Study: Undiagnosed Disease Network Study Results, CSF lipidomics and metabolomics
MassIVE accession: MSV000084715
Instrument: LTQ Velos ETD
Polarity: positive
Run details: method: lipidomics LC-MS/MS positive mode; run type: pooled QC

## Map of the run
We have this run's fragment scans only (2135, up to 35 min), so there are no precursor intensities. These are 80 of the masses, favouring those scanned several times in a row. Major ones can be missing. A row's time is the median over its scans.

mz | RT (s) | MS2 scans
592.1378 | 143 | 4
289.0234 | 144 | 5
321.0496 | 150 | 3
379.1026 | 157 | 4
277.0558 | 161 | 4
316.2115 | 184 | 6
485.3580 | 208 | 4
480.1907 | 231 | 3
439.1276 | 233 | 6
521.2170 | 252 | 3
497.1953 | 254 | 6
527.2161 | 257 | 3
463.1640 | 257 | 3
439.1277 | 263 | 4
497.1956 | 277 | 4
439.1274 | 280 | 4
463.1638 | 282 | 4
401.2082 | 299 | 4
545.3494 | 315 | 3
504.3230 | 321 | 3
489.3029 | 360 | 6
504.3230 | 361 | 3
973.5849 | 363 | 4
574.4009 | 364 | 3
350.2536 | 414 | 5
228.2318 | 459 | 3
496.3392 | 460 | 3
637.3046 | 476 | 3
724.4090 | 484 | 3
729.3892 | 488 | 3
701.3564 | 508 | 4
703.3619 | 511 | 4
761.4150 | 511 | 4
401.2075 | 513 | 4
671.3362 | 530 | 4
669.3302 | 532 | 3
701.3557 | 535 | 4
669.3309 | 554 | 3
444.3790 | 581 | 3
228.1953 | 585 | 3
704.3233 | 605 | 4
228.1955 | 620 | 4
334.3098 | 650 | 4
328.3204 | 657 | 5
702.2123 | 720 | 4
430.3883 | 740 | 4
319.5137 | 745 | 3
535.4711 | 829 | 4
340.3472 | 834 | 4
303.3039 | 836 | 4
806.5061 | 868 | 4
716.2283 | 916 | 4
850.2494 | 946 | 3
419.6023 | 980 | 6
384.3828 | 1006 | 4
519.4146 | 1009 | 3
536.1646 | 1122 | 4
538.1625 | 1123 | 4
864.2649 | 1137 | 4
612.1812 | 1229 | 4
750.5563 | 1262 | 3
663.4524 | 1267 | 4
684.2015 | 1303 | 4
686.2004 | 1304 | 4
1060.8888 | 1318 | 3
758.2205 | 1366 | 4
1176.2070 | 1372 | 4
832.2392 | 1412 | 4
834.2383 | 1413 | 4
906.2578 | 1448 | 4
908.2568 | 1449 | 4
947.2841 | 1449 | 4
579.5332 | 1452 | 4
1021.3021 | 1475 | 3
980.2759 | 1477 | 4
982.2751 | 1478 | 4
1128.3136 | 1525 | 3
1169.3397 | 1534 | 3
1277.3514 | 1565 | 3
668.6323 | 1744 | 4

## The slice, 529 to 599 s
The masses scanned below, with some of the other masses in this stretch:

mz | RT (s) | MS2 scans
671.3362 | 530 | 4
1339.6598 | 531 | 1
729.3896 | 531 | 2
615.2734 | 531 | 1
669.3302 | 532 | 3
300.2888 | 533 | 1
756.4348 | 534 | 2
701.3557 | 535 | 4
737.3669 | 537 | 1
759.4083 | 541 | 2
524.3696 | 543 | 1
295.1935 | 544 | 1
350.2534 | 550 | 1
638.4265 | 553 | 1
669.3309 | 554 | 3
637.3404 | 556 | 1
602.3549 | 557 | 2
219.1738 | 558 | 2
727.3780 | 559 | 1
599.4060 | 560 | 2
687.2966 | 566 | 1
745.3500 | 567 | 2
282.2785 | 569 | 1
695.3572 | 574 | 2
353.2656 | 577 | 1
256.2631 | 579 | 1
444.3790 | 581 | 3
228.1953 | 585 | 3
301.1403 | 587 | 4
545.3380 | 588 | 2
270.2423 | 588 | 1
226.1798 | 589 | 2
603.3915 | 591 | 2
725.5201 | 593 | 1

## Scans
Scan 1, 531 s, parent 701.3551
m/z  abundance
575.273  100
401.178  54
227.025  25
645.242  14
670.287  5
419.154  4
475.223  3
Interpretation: Tentative composition C35H59O10P2+. A better scan would help confirm this. Much of the strong signal is not assigned to this ion.

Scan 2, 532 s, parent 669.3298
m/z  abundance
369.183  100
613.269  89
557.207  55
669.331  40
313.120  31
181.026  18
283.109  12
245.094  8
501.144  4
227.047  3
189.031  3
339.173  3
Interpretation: Ranked ion formulas (unconfirmed): C34H55O9P2+ 0.29. Losses from the precursor: C4H8 to 613.269.

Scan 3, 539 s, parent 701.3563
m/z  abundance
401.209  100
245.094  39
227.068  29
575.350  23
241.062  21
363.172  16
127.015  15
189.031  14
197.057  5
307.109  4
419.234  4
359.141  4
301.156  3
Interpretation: Tentative composition C35H59O10P2+. Estimated probability 0.56.
Assigned peaks: m/z 127.015 C2H8O4P+ | m/z 189.031 C7H10O4P+ | m/z 197.057 C6H14O5P+ | m/z 227.068 C7H16O6P+ | m/z 241.062 C11H14O4P+ | m/z 245.094 C11H18O4P+ | m/z 307.109 C16H20O4P+ | m/z 363.172 C20H28O4P+ | m/z 401.209 C20H34O6P+ | m/z 419.234 C24H36O4P+ | m/z 575.350 C33H52O6P+

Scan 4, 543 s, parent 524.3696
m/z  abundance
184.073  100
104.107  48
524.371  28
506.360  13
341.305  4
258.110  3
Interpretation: Level 3: LPC 18:0 | C26H54NO7P | [M+H]+.
Assigned peaks: m/z 104.107 C5H14NO+ | m/z 184.073 C5H15NO4P+ | m/z 506.360 C26H53NO6P+ loss of H2O | m/z 524.371 C26H55NO7P+ precursor

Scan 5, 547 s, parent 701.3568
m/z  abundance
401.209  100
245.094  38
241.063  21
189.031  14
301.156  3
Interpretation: Tentative composition C35H59O10P2+. Estimated probability 0.75.
Assigned peaks: m/z 189.031 C7H10O4P+ | m/z 241.063 C11H14O4P+ | m/z 245.094 C11H18O4P+ | m/z 401.209 C20H34O6P+

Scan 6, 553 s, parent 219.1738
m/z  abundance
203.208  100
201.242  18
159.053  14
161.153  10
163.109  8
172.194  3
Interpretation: Tentative composition C15H23O+. Much of the strong signal is not assigned to this ion.

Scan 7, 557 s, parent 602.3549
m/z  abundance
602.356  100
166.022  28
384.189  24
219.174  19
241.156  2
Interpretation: Likely Cn1c(=O)n(Cc2cc(C(C)(C)C)c(O)c(C(C)(C)C)c2)c(=O)n(Cc2cc(C(C)(C)C)c(O)c(C(C)(C)C)c2)c1=O (C34H49N3O5, [M+Na]+). Estimated probability 0.77. Class: Benzene and substituted derivatives.
Assigned peaks: m/z 166.022 C4H5N3NaO3+ | m/z 219.174 C15H23O+ (*Cc1cc(C(C)(C)C)c(O)c(C(C)(C)C)c1) | m/z 241.156 C15H22NaO+ | m/z 384.189 C19H27N3NaO4+ | m/z 602.356 C34H49N3NaO5+ precursor
Chance of each structure for C34H49N3O5 [M+Na]+: Cn1c(=O)n(Cc2cc(C(C)(C)C)c(O)c(C(C)(C)C)c2)c(=O)n(Cc2cc(C(C)(C)C)c(O)c(C(C)(C)C)c2)c1=O 0.77 | none of these 0.23

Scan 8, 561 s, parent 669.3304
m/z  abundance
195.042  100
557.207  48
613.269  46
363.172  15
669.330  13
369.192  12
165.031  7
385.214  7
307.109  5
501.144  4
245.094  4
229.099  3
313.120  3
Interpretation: Ranked ion formulas (unconfirmed): C34H55O9P2+ 0.29. Losses from the precursor: C4H8 to 613.269.

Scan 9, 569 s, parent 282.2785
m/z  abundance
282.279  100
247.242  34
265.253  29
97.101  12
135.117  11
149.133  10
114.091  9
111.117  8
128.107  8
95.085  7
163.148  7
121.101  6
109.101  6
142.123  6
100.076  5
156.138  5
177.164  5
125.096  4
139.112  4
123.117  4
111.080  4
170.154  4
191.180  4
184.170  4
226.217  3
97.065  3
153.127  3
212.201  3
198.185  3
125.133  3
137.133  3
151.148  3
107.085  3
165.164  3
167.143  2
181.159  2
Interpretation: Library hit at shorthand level: FA 18:1 amide | C18H35NO | [M+H]+. (fatty acid amide).
Assigned peaks: m/z 95.085 C7H11+ | m/z 97.065 C6H9O+ | m/z 97.101 C7H13+ | m/z 100.076 C5H10NO+ | m/z 107.085 C8H11+ | m/z 109.101 C8H13+ | m/z 111.080 C7H11O+ | m/z 111.117 C8H15+ | m/z 114.091 C6H12NO+ | m/z 121.101 C9H13+ | m/z 123.117 C9H15+ | m/z 125.096 C8H13O+ | m/z 125.133 C9H17+ | m/z 128.107 C7H14NO+ | m/z 135.117 C10H15+ | m/z 137.133 C10H17+ | m/z 139.112 C9H15O+ | m/z 142.123 C8H16NO+ | m/z 149.133 C11H17+ | m/z 151.148 C11H19+ | m/z 153.127 C10H17O+ | m/z 156.138 C9H18NO+ | m/z 165.164 C12H21+ | m/z 167.143 C11H19O+ | m/z 170.154 C10H20NO+ | m/z 181.159 C12H21O+ | m/z 184.170 C11H22NO+ loss of C7H14 | m/z 198.185 C12H24NO+ loss of C6H12 | m/z 212.201 C13H26NO+ loss of C5H10 | m/z 226.217 C14H28NO+ loss of C4H8 | m/z 247.242 C18H31+ loss of H2O + NH3 | m/z 265.253 C18H33O+ loss of NH3 | m/z 282.279 C18H36NO+ precursor

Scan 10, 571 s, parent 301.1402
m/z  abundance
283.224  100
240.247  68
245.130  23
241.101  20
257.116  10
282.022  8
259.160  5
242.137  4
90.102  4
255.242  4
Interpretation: Tentative composition C16H22NaO4+. Another ion of the same compound would help confirm this.

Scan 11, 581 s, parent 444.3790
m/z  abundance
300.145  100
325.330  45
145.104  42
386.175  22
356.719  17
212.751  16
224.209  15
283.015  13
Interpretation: Tentative composition C24H50N3O4+. A better scan would help confirm this.

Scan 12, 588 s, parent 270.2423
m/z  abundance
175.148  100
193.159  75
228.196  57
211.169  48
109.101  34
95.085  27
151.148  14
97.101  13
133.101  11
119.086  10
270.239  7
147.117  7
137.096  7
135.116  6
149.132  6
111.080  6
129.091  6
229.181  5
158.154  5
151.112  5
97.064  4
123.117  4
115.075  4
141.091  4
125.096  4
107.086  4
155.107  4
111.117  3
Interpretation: Ion formula C16H32NO2+; adduct and structure open. Estimated probability 0.99.
Assigned peaks: m/z 95.085 C7H11+ | m/z 97.064 C6H9O+ | m/z 97.101 C7H13+ | m/z 109.101 C8H13+ | m/z 111.080 C7H11O+ | m/z 119.086 C9H11+ | m/z 123.117 C9H15+ | m/z 129.091 C7H13O2+ | m/z 133.101 C10H13+ | m/z 135.116 C10H15+ | m/z 137.096 C9H13O+ | m/z 147.117 C11H15+ | m/z 151.148 C11H19+ | m/z 158.154 C9H20NO+ | m/z 175.148 C13H19+ | m/z 193.159 C13H21O+ | m/z 211.169 C13H23O2+ loss of C3H9N | m/z 228.196 C13H26NO2+ loss of C3H6

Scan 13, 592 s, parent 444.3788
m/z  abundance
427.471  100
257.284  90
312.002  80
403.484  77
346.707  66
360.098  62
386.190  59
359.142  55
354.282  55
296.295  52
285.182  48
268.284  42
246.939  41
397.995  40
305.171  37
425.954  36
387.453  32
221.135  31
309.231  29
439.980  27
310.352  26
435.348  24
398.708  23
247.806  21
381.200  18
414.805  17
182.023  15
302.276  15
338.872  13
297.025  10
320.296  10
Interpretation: Tentative composition C24H50N3O4+. A better scan would help confirm this.

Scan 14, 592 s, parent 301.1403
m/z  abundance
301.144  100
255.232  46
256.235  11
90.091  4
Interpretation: Ion formula C16H22NaO4+; adduct and structure open. Another ion of the same compound would help confirm this.

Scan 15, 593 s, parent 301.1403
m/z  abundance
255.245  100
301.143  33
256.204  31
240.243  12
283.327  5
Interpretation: Tentative composition C16H22NaO4+. A better scan would help confirm this.

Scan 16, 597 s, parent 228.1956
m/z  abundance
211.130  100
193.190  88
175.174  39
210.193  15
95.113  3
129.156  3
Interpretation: Ion formula C13H26NO2+; adduct and structure open. A better scan would help confirm this. Much of the strong signal is not assigned to this ion.

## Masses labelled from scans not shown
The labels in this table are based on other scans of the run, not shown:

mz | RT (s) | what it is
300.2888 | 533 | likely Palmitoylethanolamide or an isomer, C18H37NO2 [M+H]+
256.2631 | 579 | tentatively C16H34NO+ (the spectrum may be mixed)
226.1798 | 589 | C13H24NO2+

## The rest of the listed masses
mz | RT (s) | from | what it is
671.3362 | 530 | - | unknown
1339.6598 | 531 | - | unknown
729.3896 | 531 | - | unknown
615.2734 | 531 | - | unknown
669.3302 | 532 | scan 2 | unknown
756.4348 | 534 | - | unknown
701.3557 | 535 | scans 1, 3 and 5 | tentatively C35H59O10P2+ (the spectrum may be mixed)
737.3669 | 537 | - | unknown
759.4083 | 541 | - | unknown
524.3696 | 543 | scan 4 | LPC 18:0, C26H54NO7P [M+H]+
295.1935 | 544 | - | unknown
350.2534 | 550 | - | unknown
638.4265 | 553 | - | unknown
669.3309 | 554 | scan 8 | unknown
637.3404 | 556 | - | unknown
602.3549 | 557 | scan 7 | likely Cn1c(=O)n(Cc2cc(C(C)(C)C)c(O)c(C(C)(C)C)c2)c(=O)n(Cc2cc(C(C)(C)C)c(O)c(C(C)(C)C)c2)c1=O, C34H49N3O5 [M+Na]+, usually a lab contaminant
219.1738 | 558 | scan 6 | tentatively C15H23O+ (the spectrum may be mixed)
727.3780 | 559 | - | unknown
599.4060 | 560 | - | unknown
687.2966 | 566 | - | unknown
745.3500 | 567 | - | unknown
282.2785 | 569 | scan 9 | putatively FA 18:1 amide, C18H35NO [M+H]+, usually a lab contaminant
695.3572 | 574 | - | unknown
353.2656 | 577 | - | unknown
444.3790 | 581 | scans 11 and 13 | tentatively C24H50N3O4+
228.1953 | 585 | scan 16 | probably C13H26NO2+ (the spectrum may be mixed)
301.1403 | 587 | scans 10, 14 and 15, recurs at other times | tentatively C16H22NaO4+ (perhaps background, or a peak's tail)
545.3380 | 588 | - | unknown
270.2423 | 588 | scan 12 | C16H32NO2+
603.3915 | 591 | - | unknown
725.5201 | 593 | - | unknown